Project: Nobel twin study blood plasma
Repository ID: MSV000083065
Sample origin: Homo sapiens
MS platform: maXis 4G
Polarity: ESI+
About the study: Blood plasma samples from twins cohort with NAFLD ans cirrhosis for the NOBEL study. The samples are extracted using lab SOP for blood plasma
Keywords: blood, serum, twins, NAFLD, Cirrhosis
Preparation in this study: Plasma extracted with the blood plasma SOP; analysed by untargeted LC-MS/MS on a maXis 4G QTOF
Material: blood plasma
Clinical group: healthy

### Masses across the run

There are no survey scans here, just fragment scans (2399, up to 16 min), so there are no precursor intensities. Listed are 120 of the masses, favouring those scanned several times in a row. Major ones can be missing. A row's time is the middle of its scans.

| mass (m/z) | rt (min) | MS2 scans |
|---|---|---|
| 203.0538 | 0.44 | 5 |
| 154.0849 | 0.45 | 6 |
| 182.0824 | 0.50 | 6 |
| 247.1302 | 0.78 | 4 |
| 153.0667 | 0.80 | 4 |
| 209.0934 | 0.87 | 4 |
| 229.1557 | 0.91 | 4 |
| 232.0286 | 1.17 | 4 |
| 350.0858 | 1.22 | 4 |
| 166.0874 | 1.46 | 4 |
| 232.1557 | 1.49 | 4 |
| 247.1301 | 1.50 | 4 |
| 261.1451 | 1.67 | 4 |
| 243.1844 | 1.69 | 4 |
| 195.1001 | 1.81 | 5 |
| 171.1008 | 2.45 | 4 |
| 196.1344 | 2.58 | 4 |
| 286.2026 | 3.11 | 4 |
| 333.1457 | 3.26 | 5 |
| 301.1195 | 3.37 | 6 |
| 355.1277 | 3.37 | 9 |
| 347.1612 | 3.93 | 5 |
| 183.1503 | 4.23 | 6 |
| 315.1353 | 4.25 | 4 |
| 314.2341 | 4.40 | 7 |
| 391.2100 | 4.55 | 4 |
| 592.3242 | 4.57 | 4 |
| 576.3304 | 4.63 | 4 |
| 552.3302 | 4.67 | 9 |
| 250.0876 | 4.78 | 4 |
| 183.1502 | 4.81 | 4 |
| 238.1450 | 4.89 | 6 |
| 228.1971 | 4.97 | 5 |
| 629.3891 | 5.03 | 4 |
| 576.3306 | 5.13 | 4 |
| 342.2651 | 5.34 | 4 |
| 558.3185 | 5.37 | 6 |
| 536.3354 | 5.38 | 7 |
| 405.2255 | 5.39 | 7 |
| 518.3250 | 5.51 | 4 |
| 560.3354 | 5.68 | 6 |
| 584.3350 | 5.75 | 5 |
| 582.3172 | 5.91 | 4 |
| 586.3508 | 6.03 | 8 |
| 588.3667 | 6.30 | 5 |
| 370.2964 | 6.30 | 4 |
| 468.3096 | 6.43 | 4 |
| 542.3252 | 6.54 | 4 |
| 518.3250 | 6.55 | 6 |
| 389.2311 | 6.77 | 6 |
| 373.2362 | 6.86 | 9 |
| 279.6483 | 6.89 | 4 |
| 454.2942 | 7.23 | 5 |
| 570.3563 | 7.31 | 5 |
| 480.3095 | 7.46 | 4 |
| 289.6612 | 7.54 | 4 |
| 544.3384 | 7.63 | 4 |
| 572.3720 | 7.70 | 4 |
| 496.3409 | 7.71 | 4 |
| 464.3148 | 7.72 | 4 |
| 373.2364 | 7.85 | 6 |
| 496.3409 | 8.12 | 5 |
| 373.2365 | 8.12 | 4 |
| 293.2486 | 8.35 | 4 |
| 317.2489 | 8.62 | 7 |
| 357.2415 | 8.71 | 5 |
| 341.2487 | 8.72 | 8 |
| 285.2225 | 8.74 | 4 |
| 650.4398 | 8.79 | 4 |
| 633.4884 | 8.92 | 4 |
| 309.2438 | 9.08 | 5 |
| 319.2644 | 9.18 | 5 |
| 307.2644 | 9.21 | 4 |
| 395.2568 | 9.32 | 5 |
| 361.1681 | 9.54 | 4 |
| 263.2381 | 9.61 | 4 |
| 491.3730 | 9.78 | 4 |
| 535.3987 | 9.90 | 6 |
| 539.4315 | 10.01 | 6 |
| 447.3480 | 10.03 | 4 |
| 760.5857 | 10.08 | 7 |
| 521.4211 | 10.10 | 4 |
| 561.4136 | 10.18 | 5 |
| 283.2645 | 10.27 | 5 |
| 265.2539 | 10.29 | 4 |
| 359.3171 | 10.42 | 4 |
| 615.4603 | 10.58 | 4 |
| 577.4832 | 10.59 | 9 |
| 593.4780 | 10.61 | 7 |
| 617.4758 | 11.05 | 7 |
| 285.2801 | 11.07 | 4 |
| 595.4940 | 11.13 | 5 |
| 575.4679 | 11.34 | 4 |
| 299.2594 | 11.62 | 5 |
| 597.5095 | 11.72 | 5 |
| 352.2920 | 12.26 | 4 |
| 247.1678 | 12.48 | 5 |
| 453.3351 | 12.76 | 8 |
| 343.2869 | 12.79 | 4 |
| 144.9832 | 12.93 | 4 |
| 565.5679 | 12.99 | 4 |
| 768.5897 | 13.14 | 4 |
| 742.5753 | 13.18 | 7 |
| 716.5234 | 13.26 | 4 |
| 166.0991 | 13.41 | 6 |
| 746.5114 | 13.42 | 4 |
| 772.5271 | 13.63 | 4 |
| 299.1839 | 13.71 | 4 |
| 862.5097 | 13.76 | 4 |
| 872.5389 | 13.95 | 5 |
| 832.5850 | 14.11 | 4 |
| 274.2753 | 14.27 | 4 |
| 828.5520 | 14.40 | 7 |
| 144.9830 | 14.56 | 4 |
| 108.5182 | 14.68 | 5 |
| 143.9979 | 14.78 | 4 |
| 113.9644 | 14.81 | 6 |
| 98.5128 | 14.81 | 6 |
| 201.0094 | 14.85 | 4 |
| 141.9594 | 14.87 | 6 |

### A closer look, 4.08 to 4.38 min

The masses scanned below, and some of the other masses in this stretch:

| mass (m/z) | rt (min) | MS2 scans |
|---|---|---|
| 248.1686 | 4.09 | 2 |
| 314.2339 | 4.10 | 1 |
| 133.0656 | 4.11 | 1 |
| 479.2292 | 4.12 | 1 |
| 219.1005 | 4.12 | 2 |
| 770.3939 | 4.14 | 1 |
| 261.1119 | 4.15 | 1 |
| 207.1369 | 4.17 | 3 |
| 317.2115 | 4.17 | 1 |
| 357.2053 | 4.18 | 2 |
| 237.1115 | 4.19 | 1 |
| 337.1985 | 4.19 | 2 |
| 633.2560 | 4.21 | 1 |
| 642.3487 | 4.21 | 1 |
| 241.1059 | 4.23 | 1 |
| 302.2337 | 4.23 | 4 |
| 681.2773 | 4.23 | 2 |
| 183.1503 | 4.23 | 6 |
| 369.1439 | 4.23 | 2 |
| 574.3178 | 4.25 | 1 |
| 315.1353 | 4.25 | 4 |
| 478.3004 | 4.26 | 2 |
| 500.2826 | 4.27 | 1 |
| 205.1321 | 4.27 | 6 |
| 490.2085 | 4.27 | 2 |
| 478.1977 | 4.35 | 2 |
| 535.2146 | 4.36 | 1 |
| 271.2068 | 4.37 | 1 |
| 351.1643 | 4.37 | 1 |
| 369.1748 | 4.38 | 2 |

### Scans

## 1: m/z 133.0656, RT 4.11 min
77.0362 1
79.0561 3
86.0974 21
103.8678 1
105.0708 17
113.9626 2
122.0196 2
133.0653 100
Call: Precursor loses CO to 105.0708. Fragments with one fitting formula: 105.0708 C8H9+, 86.0974 C5H12N+. No formula scored well. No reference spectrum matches.

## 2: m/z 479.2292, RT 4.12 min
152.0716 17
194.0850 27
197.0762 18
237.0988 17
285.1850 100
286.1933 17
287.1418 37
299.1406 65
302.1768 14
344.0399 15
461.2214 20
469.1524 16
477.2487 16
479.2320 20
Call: Ion formula probably C26H31N4O5+. (p = 0.54).
Fragment ions: 479.2320 = C26H31N4O5+ (precursor); 461.2214 = C26H29N4O4+ (H2O lost); 302.1768 = C18H24NO3+; 299.1406 = C17H19N2O3+; 287.1418 = C16H19N2O3+; 286.1933 = C17H24N3O+; 237.0988 = C10H13N4O3+; 194.0850 = C13H10N2+•; 152.0716 = C8H10NO2+

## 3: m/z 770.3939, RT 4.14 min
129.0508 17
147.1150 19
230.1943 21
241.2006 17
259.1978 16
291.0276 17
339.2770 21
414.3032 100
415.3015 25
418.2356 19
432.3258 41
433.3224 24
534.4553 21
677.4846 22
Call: Ion formula probably C38H60NO15+. This scan alone may not settle the call.

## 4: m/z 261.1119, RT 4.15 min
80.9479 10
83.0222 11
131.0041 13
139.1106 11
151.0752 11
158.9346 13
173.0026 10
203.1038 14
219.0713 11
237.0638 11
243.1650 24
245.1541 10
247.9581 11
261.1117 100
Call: No formula scored well. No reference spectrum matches.

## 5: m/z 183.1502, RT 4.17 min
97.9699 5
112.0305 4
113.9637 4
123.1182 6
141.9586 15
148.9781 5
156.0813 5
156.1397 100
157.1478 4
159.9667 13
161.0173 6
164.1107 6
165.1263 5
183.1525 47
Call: C10H19N2O+; most likely C10H18N2O as [M+H]+. No structure assigned. This scan alone may not settle the call. (p = 0.86).
Fragment ions: 156.1397 = C9H18NO+ (HCN lost); 123.1182 = C9H15+ (CH4N2O lost)

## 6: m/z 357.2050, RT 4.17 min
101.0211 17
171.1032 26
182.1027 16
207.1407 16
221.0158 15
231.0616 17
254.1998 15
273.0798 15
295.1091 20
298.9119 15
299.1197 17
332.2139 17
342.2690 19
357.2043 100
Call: Ion formula probably C20H30NaO4+. Some main peaks are unassigned, so the spectrum may be mixed.

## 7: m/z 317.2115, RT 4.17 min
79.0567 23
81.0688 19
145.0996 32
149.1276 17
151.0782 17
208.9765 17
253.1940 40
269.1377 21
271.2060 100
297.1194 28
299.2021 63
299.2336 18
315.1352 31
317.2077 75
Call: Precursor loses H2O to 299.2021, CH2O2 to 271.2060. No formula scored well. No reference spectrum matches.

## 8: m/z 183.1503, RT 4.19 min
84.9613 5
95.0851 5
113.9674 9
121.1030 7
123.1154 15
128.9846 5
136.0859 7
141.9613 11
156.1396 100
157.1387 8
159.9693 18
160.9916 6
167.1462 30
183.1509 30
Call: C10H19N2O+; most likely C10H18N2O as [M+H]+. No structure assigned. This scan alone may not settle the call. (p = 0.86).
Fragment ions: 183.1509 = C10H19N2O+ (precursor); 156.1396 = C9H18NO+ (HCN lost); 121.1030 = C9H13+ (CH6N2O lost); 95.0851 = C7H11+ (C3H8N2O lost)

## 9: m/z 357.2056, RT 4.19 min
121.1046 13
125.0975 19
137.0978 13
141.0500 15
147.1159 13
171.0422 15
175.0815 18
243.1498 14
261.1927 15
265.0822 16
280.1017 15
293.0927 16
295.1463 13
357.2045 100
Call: Fragments with one fitting formula: 137.0978 C9H13O+, 125.0975 C8H13O+. No formula scored well. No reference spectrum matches.

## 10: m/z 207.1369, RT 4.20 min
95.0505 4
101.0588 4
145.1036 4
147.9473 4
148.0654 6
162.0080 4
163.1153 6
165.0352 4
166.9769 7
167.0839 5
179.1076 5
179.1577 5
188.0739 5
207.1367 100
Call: Ion formula probably C11H20NaO2+. Another ion of the same compound would help confirm this.

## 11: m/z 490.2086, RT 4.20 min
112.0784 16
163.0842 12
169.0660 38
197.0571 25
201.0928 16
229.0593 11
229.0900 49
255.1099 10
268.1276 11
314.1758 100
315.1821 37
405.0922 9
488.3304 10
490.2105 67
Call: Ion formula probably C25H32NO9+. This scan alone may not settle the call. (p = 0.83).
Fragment ions: 490.2105 = C25H32NO9+ (precursor); 314.1758 = C19H24NO3+; 268.1276 = C21H16+•; 255.1099 = C9H19O8+; 229.0900 = C17H11N+•; 229.0593 = C9H11NO6+•; 201.0928 = C13H13O2+; 169.0660 = C12H9O+

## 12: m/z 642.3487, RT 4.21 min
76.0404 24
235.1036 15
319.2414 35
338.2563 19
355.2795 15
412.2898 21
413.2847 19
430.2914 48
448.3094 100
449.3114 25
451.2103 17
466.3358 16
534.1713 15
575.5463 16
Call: C32H52NO12+; most likely C32H51NO12 as [M+H]+. No structure assigned. This scan alone may not settle the call. (p = 0.75).
Structure candidates for C32H51NO12 [M+H]+, most likely first: 0.28 CC(CCC(=O)NCC(=O)O)C1CCC2C3C(O)CC4CC(OC5OC(C(=O)O)C(O)C(O)C5O)CCC4(C)C3CC(O)C12C; 0.03 CC(CCC(=O)NCC(=O)O)C1CCC2C3CCC4CC(OC5OC(C(=O)O)C(O)C(O)C5O)CC(O)C4(C)C3CC(O)C12C; 0.69 other
Fragment ions: 466.3358 = C30H44NO3+; 451.2103 = C19H33NO11+•; 448.3094 = C26H42NO5+; 430.2914 = C30H38O2+•; 413.2847 = C30H37O+; 338.2563 = C16H36NO6+; 319.2414 = C24H31+; 76.0404 = C2H6NO2+

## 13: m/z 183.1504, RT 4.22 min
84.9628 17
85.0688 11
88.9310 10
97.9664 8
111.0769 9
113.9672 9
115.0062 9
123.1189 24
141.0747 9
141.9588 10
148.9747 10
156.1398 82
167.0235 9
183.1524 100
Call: Precursor loses HCN to 156.1398. Fragments with one fitting formula: 156.1398 C9H18NO+. No formula scored well. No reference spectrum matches.

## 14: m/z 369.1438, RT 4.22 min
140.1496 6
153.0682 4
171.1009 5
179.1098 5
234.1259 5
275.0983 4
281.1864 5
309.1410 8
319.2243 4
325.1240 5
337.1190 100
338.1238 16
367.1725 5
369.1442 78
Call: C18H22N2NaO5+; most likely C18H22N2O5 as [M+Na]+. No structure assigned. Another ion of the same compound would help confirm this. (p = 0.74).
Fragment ions: 369.1442 = C18H22N2NaO5+ (precursor); 337.1190 = C17H18N2NaO4+ (CH4O lost); 234.1259 = C15H17NNa+; 171.1009 = C7H16NaO3+

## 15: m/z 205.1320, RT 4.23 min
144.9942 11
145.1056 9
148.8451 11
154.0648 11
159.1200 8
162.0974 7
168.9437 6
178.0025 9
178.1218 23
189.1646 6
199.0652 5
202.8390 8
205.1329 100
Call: The ion is C10H18N2NaO+. Another ion of the same compound would help confirm this.

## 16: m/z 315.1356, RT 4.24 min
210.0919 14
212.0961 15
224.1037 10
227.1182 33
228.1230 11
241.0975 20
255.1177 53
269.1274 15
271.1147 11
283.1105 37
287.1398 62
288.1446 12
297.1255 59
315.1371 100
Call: C17H19N2O4+; most likely C17H18N2O4 as [M+H]+. No structure assigned. (p = 0.84).
Structure candidates for C17H18N2O4 [M+H]+, most likely first: 0.08 C=CC1=C(C)C(=O)NC1=Cc1[nH]c(C=O)c(CCC(=O)O)c1C; 0.05 C=CC1=C(C)C(=Cc2[nH]c(C=O)c(CCC(=O)O)c2C)NC1=O; 0.04 DMCM, CCc1c(C(=O)OC)ncc2[nH]c3cc(OC)c(OC)cc3c12; 0.83 other
Fragment ions: 315.1371 = C17H19N2O4+ (precursor); 297.1255 = C17H17N2O3+ (H2O lost); 287.1398 = C16H19N2O3+ (CO lost); 283.1105 = C16H15N2O3+ (CH4O lost); 241.0975 = C14H13N2O2+ (C3H6O2 lost); 227.1182 = C14H15N2O+ (C3H4O3 lost); 212.0961 = C13H12N2O+•; 210.0919 = C14H12NO+

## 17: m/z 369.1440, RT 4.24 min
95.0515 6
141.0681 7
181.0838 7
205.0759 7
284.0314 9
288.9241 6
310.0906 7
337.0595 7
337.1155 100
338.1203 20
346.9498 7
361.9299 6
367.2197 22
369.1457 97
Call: C18H22N2NaO5+; most likely C18H22N2O5 as [M+Na]+. No structure assigned. Another ion of the same compound would help confirm this. (p = 0.74).
Fragment ions: 369.1457 = C18H22N2NaO5+ (precursor); 337.1155 = C17H18N2NaO4+ (CH4O lost); 205.0759 = C12H10N2Na+

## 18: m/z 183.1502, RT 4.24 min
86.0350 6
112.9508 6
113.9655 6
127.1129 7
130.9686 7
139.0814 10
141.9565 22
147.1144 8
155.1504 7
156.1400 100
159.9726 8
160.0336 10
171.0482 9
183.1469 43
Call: C10H19N2O+; most likely C10H18N2O as [M+H]+. No structure assigned. This scan alone may not settle the call. (p = 0.91).
Fragment ions: 156.1400 = C9H18NO+ (HCN lost); 127.1129 = C8H15O+ (C2H4N2 lost)

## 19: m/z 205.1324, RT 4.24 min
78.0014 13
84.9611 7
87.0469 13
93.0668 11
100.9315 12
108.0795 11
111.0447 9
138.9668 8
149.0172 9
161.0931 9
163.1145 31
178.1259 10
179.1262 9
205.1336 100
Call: Ion formula probably C10H18N2NaO+. Another ion of the same compound would help confirm this.

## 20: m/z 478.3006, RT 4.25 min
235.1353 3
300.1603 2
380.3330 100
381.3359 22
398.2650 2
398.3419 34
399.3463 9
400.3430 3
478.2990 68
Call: Ion formula probably C27H44NO4S+. (p = 0.63). Class: Steroids and steroid derivatives.
Fragment ions: 478.2990 = C27H44NO4S+ (precursor); 398.3419 = C27H44NO+ (SO3 lost); 380.3330 = C27H42N+ (H2O4S lost)

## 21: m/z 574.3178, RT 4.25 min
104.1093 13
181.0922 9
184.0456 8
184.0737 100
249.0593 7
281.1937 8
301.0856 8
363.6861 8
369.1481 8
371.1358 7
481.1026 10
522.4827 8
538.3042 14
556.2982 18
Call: Ion formula probably C28H49NO9P+. This scan alone may not settle the call. (p = 0.86).
Structure candidates for C28H50NO10P [M+H-H2O]+, most likely first: 0.11 2-(prostaglandin E2)-glycero-3-phosphocholine, CCCCCC(O)C=CC1C(O)CC(=O)C1CC=CCCCC(=O)OC(CO)COP(=O)([O-])OCC[N+](C)(C)C; 0.10 2-(prostaglandin H2)-glycero-3-phosphocholine, CCCCCC(O)C=CC1C2CC(OO2)C1CC=CCCCC(=O)OC(CO)COP(=O)([O-])OCC[N+](C)(C)C; 0.79 other
Fragment ions: 369.1481 = C18H26O6P+; 184.0737 = C5H15NO4P+

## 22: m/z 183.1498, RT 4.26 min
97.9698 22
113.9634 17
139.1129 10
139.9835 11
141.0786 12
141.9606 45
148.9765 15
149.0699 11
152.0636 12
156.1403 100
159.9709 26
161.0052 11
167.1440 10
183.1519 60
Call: Precursor loses HCN to 156.1403. Fragments with one fitting formula: 156.1403 C9H18NO+. No formula scored well. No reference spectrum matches.

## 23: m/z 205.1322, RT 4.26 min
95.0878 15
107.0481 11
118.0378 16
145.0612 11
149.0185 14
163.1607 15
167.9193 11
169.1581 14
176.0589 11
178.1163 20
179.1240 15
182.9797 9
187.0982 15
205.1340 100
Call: Ion formula probably C10H18N2NaO+. Another ion of the same compound would help confirm this.

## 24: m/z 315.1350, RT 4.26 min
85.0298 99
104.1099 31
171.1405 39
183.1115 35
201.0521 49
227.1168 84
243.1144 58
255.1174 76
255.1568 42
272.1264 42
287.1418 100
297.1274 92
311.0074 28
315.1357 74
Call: C17H19N2O4+; most likely C17H18N2O4 as [M+H]+. No structure assigned.

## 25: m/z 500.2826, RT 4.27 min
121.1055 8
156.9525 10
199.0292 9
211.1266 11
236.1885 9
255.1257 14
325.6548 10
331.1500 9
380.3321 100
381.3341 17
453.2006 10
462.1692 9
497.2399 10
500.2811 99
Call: Ion formula probably C27H43NNaO4S+. (p = 0.57).
Fragment ions: 380.3321 = C25H43NNa+; 236.1885 = C11H26NO4+

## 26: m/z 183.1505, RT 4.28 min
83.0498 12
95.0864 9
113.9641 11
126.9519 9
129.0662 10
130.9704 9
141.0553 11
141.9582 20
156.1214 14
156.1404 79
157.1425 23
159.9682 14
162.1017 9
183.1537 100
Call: Precursor loses HCN to 156.1404. Fragments with one fitting formula: 95.0864 C7H11+. No formula scored well. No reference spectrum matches.

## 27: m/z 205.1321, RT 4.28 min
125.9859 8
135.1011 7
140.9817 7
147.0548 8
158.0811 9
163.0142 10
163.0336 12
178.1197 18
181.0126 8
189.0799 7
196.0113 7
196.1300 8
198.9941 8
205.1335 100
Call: The ion is C10H18N2NaO+. Another ion of the same compound would help confirm this.

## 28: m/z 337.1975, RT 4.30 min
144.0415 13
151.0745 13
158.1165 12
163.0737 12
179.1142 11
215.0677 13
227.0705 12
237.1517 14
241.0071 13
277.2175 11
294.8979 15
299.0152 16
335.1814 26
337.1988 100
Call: No formula scored well. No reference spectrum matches.

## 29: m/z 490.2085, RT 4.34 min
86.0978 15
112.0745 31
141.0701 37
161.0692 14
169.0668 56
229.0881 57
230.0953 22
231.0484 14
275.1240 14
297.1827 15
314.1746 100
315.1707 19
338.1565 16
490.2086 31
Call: Ion formula probably C25H32NO9+. This scan alone may not settle the call. (p = 0.77).
Fragment ions: 490.2086 = C25H32NO9+ (precursor); 338.1565 = C24H20NO+; 315.1707 = C15H25NO6+•; 230.0953 = C14H14O3+•; 229.0881 = C14H13O3+; 169.0668 = C12H9O+; 141.0701 = C11H9+; 86.0978 = C5H12N+

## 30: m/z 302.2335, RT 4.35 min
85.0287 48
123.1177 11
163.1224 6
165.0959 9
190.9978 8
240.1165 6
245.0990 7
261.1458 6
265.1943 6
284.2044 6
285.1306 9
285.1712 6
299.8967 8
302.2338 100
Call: Ion formula probably C16H32NO4+.

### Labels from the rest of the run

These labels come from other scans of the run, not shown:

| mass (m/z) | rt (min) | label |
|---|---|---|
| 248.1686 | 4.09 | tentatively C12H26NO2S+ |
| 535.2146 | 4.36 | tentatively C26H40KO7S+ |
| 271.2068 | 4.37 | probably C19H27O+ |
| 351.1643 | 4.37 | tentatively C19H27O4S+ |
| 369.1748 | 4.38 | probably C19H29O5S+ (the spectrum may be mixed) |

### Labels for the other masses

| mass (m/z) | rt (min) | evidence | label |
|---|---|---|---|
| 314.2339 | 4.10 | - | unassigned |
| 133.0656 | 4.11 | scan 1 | unassigned |
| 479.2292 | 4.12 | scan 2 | tentatively C26H31N4O5+ |
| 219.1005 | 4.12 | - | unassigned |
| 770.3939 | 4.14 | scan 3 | tentatively C38H60NO15+ |
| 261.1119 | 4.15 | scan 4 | unassigned |
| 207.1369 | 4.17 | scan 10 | tentatively C11H20NaO2+ |
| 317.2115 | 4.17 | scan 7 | unassigned |
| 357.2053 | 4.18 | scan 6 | tentatively C20H30NaO4+ (the spectrum may be mixed) |
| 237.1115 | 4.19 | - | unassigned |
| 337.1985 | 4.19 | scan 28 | unassigned |
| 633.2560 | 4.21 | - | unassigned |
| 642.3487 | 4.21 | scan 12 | probably C32H51NO12 [M+H]+ |
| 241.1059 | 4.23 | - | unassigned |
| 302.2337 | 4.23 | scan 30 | tentatively C16H32NO4+ |
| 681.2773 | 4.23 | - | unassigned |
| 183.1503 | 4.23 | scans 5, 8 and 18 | probably C10H18N2O [M+H]+ |
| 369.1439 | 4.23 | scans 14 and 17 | probably C18H22N2O5 [M+Na]+ |
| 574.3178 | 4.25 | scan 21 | tentatively C28H49NO9P+ |
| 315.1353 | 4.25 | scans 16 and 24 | probably C17H18N2O4 [M+H]+ |
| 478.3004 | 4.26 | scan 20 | tentatively C27H44NO4S+ |
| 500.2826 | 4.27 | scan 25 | tentatively C27H43NNaO4S+ |
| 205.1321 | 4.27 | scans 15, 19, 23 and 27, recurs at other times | probably C10H18N2NaO+ (perhaps background, or a peak's tail) |
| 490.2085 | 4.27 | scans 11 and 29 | tentatively C25H32NO9+ |
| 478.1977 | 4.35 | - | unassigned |